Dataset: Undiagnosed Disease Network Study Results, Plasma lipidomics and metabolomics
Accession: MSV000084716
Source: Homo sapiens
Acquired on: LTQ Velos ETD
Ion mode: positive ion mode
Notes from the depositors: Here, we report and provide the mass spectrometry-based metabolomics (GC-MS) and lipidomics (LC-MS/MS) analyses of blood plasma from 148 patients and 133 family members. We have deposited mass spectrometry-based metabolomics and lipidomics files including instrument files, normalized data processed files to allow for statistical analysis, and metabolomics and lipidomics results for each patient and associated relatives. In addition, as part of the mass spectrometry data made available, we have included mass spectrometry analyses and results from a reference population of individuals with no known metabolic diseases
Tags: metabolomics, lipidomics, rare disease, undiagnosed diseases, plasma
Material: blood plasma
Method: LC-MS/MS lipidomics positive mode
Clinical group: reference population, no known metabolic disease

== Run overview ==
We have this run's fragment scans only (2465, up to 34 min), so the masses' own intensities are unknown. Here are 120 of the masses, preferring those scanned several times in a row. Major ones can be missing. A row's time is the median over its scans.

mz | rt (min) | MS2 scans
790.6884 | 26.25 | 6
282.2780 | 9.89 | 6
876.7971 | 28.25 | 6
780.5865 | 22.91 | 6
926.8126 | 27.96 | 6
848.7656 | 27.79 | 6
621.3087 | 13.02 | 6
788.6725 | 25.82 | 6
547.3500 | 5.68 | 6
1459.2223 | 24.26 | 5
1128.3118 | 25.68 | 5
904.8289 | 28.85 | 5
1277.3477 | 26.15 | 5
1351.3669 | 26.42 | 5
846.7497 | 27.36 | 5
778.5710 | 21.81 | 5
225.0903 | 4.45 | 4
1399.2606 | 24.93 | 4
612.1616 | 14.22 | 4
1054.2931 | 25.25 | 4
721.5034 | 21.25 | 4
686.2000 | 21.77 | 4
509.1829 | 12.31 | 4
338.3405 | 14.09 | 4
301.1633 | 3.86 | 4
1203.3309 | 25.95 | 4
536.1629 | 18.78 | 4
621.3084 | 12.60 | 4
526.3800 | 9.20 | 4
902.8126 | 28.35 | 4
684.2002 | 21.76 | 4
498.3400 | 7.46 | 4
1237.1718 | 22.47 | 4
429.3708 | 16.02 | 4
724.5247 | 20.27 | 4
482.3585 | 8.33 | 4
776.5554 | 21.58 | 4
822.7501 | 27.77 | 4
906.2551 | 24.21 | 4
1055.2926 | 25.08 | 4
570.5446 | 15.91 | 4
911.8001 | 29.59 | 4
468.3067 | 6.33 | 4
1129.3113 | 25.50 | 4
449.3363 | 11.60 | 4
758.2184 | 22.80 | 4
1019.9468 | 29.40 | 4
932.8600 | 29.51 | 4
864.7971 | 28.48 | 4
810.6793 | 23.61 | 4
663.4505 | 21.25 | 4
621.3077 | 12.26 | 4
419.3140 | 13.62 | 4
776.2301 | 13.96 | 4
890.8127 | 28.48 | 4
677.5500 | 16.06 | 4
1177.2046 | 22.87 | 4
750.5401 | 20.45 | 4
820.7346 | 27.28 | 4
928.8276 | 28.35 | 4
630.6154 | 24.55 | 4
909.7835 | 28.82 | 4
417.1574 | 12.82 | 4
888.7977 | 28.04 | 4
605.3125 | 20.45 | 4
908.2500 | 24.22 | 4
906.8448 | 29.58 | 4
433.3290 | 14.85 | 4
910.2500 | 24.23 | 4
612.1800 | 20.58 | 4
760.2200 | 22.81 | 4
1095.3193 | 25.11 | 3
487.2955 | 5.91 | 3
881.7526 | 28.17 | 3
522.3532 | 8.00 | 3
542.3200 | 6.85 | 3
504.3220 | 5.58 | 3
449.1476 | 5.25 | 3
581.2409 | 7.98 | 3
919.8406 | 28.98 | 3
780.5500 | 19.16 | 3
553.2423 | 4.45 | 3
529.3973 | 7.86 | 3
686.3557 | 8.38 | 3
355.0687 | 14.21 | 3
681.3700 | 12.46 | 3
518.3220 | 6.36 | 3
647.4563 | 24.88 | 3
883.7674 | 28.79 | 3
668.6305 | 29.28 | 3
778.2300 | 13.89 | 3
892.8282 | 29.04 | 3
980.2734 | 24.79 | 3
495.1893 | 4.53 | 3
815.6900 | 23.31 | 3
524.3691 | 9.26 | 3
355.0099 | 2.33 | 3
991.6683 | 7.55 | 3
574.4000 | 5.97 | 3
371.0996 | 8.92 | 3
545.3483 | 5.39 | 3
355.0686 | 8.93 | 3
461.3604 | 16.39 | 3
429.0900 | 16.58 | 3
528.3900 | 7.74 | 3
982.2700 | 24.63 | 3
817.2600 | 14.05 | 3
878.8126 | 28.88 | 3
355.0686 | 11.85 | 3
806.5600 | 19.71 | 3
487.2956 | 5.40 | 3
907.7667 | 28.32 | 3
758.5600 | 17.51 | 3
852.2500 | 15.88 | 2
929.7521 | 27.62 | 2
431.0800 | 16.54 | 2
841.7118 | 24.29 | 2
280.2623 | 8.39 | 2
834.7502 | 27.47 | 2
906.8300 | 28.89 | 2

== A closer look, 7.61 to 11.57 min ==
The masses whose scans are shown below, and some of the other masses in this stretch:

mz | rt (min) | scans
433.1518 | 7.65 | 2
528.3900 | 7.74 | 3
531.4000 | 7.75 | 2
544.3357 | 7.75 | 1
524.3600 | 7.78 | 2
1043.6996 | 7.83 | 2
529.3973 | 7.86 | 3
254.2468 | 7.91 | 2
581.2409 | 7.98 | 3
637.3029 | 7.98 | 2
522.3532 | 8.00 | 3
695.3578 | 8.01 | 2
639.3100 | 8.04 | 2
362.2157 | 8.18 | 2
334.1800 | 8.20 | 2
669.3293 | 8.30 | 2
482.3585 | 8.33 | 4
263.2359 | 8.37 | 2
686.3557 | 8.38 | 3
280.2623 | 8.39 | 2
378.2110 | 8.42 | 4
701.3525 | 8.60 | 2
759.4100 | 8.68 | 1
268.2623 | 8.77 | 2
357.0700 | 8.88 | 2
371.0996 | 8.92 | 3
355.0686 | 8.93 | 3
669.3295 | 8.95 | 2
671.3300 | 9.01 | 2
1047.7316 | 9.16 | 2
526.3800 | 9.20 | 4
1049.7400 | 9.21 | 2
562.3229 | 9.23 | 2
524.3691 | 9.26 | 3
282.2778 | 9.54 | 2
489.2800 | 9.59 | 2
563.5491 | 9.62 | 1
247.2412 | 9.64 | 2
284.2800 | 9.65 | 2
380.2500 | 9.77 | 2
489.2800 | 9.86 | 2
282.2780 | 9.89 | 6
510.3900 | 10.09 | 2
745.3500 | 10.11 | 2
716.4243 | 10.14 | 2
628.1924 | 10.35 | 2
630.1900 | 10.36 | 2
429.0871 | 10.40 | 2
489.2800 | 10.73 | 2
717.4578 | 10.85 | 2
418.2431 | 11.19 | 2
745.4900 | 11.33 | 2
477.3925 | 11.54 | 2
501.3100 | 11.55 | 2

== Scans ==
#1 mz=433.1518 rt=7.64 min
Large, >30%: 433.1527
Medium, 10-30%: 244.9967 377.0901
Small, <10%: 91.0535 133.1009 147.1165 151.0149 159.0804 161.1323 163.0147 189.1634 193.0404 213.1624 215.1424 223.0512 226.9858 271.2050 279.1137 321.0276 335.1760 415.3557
Precursor loses C4H8 to 377.0901. Low-mass fragments fit 161.1323 C12H17+, 147.1165 C11H15+. Formula candidates: C24H27NaO4P+, score 0.15. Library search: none.

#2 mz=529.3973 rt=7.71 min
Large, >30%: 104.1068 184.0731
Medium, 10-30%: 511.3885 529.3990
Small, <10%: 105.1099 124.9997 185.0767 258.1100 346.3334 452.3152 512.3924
Precursor loses H2O to 511.3885. Low-mass fragments fit 104.1068 C5H14NO+. No confident formula. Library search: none.

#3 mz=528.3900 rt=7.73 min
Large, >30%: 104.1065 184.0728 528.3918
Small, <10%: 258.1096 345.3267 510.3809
Low-mass fragments fit 104.1065 C5H14NO+. Formula candidates: C28H55N3O4P+, score 0.16. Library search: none.

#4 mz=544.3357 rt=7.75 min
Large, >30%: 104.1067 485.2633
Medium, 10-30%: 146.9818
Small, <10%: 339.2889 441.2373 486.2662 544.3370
[M+Na]+ of LPC 18:1, C26H52NO7P; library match, given at the level the spectrum supports. Double-bond position and branching are not determined. Belongs to lysophosphatidylcholine.
Peaks: 104.1067 C5H14NO+; 146.9818 C2H5NaO4P+; 339.2889 C21H39O3+; 441.2373 C21H39NaO6P+; 485.2633 C23H43NaO7P+ loss of C3H9N; 544.3370 precursor

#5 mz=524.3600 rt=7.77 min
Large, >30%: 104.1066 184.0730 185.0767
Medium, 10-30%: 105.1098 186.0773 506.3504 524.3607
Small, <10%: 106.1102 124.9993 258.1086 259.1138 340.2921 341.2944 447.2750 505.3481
Ion formula C26H53NO7P+; adduct and structure open. Class: Glycerophospholipids. What was isolated is the M+2 isotope of that ion.

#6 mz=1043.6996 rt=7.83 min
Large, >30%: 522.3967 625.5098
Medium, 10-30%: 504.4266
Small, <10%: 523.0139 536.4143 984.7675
Appears at about the same time as scan 4, and together they fit one molecule, C26H52NO7P, as [M+Na]+ there and [2M+H]+ here. The ion is then C52H105N2O14P2+.

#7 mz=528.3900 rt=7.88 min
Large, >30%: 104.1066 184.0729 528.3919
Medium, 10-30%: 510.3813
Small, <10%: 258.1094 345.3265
Precursor loses H2O to 510.3813. Low-mass fragments fit 104.1066 C5H14NO+. Formula candidates: C28H55N3O4P+, score 0.15. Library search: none.

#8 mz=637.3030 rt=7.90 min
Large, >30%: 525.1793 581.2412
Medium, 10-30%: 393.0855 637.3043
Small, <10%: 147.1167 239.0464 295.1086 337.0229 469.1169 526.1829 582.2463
Tentative composition C33H51O8P2+. Another ion of the same compound would help confirm this.
Peaks: 337.0229 C11H15O8P2+; 393.0855 C15H23O8P2+; 469.1169 C21H27O8P2+; 525.1793 C25H35O8P2+; 581.2412 C29H43O8P2+ loss of C4H8; 637.3043 precursor

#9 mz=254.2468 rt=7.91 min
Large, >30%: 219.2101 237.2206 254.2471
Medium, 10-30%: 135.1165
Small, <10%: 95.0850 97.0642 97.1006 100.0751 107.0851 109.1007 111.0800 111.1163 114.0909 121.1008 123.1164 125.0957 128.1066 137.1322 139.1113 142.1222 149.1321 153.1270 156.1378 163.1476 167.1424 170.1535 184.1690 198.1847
C16H32NO+; most likely C16H31NO as [M+H]+. No structure assigned. Class: Fatty Acyls.
Peaks: 95.0850 C7H11+; 97.0642 C6H9O+; 97.1006 C7H13+; 100.0751 C5H10NO+; 107.0851 C8H11+; 109.1007 C8H13+; 111.0800 C7H11O+; 111.1163 C8H15+; 114.0909 C6H12NO+; 121.1008 C9H13+; 123.1164 C9H15+; 125.0957 C8H13O+; 128.1066 C7H14NO+; 135.1165 C10H15+; 137.1322 C10H17+; 139.1113 C9H15O+; 142.1222 C8H16NO+; 153.1270 C10H17O+; 156.1378 C9H18NO+ loss of C7H14; 167.1424 C11H19O+ loss of C5H13N; 170.1535 C10H20NO+ loss of C6H12; 184.1690 C11H22NO+ loss of C5H10; 198.1847 C12H24NO+ loss of C4H8; 219.2101 C16H27+ loss of H2O + NH3; 237.2206 C16H29O+ loss of NH3; 254.2471 precursor

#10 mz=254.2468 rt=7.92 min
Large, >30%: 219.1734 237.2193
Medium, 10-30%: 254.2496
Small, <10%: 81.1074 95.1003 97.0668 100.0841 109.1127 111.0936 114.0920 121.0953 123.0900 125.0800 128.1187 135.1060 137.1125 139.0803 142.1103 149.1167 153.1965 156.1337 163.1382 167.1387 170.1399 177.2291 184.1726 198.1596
Tentative composition C16H32NO+.

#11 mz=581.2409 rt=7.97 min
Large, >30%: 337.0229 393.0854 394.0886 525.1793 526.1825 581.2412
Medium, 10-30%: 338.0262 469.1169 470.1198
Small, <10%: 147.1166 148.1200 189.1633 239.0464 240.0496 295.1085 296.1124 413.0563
Precursor loses C4H8 to 525.1793. Low-mass fragments fit 147.1166 C11H15+. No confident formula. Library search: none.

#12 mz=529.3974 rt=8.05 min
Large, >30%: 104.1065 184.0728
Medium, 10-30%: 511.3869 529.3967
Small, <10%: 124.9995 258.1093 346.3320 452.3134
Precursor loses H2O to 511.3869. Formula candidates: C32H53N2O4+, score 0.82; C25H58N2O7P+, score 0.15. Top candidate: [M+H]+ of C32H52N2O4. If C32H53N2O4+: fragment formulas: 511.3869 C32H51N2O3+, 104.1065 C5H14NO+. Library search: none.

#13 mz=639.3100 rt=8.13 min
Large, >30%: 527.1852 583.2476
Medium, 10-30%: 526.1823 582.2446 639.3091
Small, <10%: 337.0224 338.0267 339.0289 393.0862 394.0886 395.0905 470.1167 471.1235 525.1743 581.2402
Precursor loses C4H8 to 583.2476. Formula candidates: C31H47N2O12+, score 0.10. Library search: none.

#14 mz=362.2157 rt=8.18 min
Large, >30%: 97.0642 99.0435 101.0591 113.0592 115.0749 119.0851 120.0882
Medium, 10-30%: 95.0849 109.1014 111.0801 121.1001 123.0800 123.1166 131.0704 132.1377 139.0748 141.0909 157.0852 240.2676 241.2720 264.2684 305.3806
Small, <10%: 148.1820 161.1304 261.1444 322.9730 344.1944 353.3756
C17H32NO7+; most likely C17H28O7 as [M+NH4]+. No structure assigned.
Peaks: 95.0849 C7H11+; 97.0642 C6H9O+; 99.0435 C5H7O2+; 101.0591 C5H9O2+; 109.1014 C8H13+; 111.0801 C7H11O+; 113.0592 C6H9O2+; 115.0749 C6H11O2+; 119.0851 C9H11+; 121.1001 C9H13+; 123.0800 C8H11O+; 123.1166 C9H15+; 131.0704 C6H11O3+; 139.0748 C8H11O2+; 141.0909 C8H13O2+; 157.0852 C8H13O3+

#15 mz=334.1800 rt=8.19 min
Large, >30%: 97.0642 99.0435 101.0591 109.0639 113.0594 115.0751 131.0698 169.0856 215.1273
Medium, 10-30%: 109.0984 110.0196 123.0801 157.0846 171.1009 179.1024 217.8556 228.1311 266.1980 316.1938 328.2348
Low-mass fragments fit 171.1009 C9H15O3+, 131.0698 C6H11O3+, 123.0801 C8H11O+, 115.0751 C6H11O2+, 113.0594 C6H9O2+, 99.0435 C5H7O2+, 97.0642 C6H9O+. Formula candidates: C22H24NO2+, score 0.14. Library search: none.

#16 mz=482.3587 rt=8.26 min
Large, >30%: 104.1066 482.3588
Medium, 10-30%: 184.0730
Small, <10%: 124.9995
Likely the lipid LPC O-16:0 (C24H52NO6P, [M+H]+).
Peaks: 104.1066 C5H14NO+; 124.9995 C2H6O4P+; 184.0730 C5H15NO4P+; 482.3588 precursor

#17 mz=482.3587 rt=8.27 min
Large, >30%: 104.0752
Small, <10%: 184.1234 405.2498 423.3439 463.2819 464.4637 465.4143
Ion formula C24H53NO6P+; adduct and structure open. Class: Glycerophospholipids. This scan alone may not settle the call.

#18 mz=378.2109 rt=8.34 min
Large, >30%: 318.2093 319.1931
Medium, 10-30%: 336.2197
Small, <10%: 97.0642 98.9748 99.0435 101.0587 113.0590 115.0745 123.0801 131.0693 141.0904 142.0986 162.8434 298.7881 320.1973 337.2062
Tentative composition C17H32NO8+. The call may need more than this one scan.

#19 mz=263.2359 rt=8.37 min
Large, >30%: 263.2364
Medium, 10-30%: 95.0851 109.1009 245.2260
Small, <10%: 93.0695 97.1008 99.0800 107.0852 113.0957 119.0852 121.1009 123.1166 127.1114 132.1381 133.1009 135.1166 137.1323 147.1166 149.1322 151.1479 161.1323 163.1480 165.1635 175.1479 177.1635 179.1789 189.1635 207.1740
Ion formula C18H31O+; adduct and structure open. Class: Fatty Acyls.
Peaks: 93.0695 C7H9+; 95.0851 C7H11+; 97.1008 C7H13+; 99.0800 C6H11O+; 107.0852 C8H11+; 109.1009 C8H13+; 113.0957 C7H13O+; 119.0852 C9H11+; 121.1009 C9H13+; 123.1166 C9H15+; 127.1114 C8H15O+; 133.1009 C10H13+; 135.1166 C10H15+; 137.1323 C10H17+; 147.1166 C11H15+; 149.1322 C11H17+; 151.1479 C11H19+; 161.1323 C12H17+; 163.1480 C12H19+; 165.1635 C12H21+ loss of C6H10O; 175.1479 C13H19+ loss of C5H12O; 177.1635 C13H21+ loss of C5H10O; 179.1789 C13H23+ loss of C5H8O; 189.1635 C14H21+ loss of C4H10O; 207.1740 C14H23O+ loss of C4H8; 245.2260 C18H29+ loss of H2O; 263.2364 precursor

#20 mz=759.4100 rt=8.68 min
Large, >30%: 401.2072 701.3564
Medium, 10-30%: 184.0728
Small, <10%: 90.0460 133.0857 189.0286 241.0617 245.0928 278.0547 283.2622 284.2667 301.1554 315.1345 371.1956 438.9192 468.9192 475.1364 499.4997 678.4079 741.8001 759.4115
Formula only (level 4): C44H51FN8O3, [M+H]+.
Peaks: 241.0617 C11H6FN6+; 245.0928 C11H10FN6+; 283.2622 C18H35O2+; 371.1956 C22H23N6+; 701.3564 C42H46FN6O3+ loss of C2H6N2; 759.4115 precursor

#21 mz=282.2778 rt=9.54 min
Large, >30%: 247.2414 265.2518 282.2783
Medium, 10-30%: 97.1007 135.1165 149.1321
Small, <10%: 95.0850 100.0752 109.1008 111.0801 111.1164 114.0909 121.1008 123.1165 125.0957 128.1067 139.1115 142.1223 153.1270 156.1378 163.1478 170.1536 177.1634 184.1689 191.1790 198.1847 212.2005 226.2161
A weak lead: FA 18:1 amide, C18H35NO, [M+H]+.
Peaks: 95.0850 C7H11+; 97.1007 C7H13+; 100.0752 C5H10NO+; 109.1008 C8H13+; 111.0801 C7H11O+; 111.1164 C8H15+; 114.0909 C6H12NO+; 121.1008 C9H13+; 123.1165 C9H15+; 125.0957 C8H13O+; 128.1067 C7H14NO+; 135.1165 C10H15+; 139.1115 C9H15O+; 142.1223 C8H16NO+; 149.1321 C11H17+; 153.1270 C10H17O+; 156.1378 C9H18NO+; 170.1536 C10H20NO+; 184.1689 C11H22NO+ loss of C7H14; 198.1847 C12H24NO+ loss of C6H12; 212.2005 C13H26NO+ loss of C5H10; 226.2161 C14H28NO+ loss of C4H8; 247.2414 C18H31+ loss of H2O + NH3; 265.2518 C18H33O+ loss of NH3; 282.2783 precursor

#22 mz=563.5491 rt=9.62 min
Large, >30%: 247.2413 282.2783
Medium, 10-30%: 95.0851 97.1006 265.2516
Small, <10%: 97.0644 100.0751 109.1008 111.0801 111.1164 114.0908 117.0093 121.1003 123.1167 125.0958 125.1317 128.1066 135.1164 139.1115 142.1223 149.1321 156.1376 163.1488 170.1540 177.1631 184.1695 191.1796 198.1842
Appears at about the same time as scan 21, and the two masses fit one molecule, C18H35NO, as [M+H]+ there and [2M+H]+ here. The ion is then C36H71N2O2+.
Peaks: 95.0851 C7H11+; 97.0644 C6H9O+; 97.1006 C7H13+; 109.1008 C8H13+; 111.0801 C7H11O+; 111.1164 C8H15+; 114.0908 C6H12NO+; 121.1003 C9H13+; 123.1167 C9H15+; 125.0958 C8H13O+; 128.1066 C7H14NO+; 135.1164 C10H15+; 139.1115 C9H15O+; 142.1223 C8H16NO+; 149.1321 C11H17+; 156.1376 C9H18NO+; 170.1540 C10H20NO+; 247.2413 C18H31+; 265.2516 C18H33O+; 282.2783 C18H36NO+

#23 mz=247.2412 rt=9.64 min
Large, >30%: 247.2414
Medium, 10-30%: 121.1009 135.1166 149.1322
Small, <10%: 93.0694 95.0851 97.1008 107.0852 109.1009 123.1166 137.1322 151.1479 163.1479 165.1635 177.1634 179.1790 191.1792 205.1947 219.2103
Ion formula C18H31+; adduct and structure open.
Peaks: 93.0694 C7H9+; 95.0851 C7H11+; 97.1008 C7H13+; 107.0852 C8H11+; 109.1009 C8H13+; 121.1009 C9H13+; 123.1166 C9H15+; 135.1166 C10H15+; 137.1322 C10H17+; 149.1322 C11H17+ loss of C7H14; 151.1479 C11H19+ loss of C7H12; 163.1479 C12H19+ loss of C6H12; 165.1635 C12H21+ loss of C6H10; 177.1634 C13H21+ loss of C5H10; 179.1790 C13H23+ loss of C5H8; 191.1792 C14H23+ loss of C4H8; 205.1947 C15H25+ loss of C3H6; 247.2414 precursor

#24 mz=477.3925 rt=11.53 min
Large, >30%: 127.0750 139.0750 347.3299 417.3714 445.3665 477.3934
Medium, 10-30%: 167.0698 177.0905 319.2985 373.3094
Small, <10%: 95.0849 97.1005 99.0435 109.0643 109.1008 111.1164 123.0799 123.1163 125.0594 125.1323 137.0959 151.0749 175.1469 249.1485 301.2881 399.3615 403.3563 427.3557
Ion formula C30H53O4+; adduct and structure open.
Peaks: 95.0849 C7H11+; 97.1005 C7H13+; 99.0435 C5H7O2+; 109.0643 C7H9O+; 109.1008 C8H13+; 111.1164 C8H15+; 123.0799 C8H11O+; 125.0594 C7H9O2+; 127.0750 C7H11O2+; 139.0750 C8H11O2+; 167.0698 C9H11O3+; 177.0905 C11H13O2+; 301.2881 C22H37+; 319.2985 C22H39O+; 347.3299 C24H43O+; 373.3094 C25H41O2+; 399.3615 C28H47O+ loss of C2H6O3; 403.3563 C27H47O2+ loss of C3H6O2; 417.3714 C28H49O2+ loss of C2H4O2; 427.3557 C29H47O2+; 445.3665 C29H49O3+ loss of CH4O; 477.3934 precursor

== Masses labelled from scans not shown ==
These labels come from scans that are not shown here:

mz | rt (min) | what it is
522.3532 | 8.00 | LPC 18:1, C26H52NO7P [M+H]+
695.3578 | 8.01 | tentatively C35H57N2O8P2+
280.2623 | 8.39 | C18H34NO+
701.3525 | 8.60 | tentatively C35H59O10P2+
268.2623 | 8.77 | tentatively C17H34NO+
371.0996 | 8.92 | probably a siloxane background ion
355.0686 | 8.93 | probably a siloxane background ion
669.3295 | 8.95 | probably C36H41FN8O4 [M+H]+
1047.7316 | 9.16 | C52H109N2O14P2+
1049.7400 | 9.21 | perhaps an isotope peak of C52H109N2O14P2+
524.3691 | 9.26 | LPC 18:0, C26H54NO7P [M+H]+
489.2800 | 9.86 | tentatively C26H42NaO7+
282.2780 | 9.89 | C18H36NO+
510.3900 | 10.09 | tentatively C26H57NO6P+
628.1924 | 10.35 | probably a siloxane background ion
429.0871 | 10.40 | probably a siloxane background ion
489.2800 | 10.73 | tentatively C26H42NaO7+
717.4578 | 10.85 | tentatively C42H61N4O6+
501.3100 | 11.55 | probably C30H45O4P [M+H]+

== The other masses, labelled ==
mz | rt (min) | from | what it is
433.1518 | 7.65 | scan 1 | unknown
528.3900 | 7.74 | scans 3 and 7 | unknown
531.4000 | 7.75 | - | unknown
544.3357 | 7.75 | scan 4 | putatively LPC 18:1, C26H52NO7P [M+Na]+
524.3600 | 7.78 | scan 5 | perhaps an isotope peak of C26H53NO7P+
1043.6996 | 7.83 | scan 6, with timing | probably [2M+H]+ of the molecule that gives 544.3357 (putatively LPC 18:1)
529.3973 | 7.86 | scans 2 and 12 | unknown
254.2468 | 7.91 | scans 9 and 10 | probably C16H31NO [M+H]+
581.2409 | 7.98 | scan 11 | unknown
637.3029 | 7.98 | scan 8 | tentatively C33H51O8P2+
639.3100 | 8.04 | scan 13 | unknown
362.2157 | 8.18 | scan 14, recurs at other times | probably C17H28O7 [M+NH4]+ (perhaps background, or a peak's tail)
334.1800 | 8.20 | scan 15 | unknown
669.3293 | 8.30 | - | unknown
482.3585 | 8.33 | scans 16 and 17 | likely LPC O-16:0, C24H52NO6P [M+H]+
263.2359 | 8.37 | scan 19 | C18H31O+
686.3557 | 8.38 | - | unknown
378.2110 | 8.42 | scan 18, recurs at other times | tentatively C17H32NO8+ (perhaps background, or a peak's tail)
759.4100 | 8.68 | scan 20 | probably C44H51FN8O3 [M+H]+
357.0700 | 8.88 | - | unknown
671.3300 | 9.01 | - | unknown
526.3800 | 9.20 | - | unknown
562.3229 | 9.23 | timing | probably [M+K]+ of the molecule that gives 524.3691 (LPC 18:0)
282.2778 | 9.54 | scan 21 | tentatively FA 18:1 amide, C18H35NO [M+H]+, usually a lab contaminant
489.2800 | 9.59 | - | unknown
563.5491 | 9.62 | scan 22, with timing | probably [2M+H]+ of the molecule that gives 282.2778 (tentatively FA 18:1 amide), usually a lab contaminant
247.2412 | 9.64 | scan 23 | C18H31+
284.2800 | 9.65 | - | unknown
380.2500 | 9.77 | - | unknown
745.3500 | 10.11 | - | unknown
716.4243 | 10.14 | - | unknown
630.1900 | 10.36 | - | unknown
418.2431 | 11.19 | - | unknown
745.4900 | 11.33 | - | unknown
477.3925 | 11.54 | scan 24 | C30H53O4+

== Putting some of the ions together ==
- At 7.75 min, 2 masses probably come from one molecule, putatively LPC 18:1 (C26H52NO7P): 544.3357 [M+Na]+ and 1043.6996 [2M+H]+.
- At 9.26 min, 2 masses probably come from one molecule, LPC 18:0 (C26H54NO7P): 524.3691 [M+H]+ and 562.3229 [M+K]+.
- At 9.54 min, 2 masses probably come from one molecule, tentatively FA 18:1 amide (C18H35NO), usually a lab contaminant: 282.2778 [M+H]+ and 563.5491 [2M+H]+.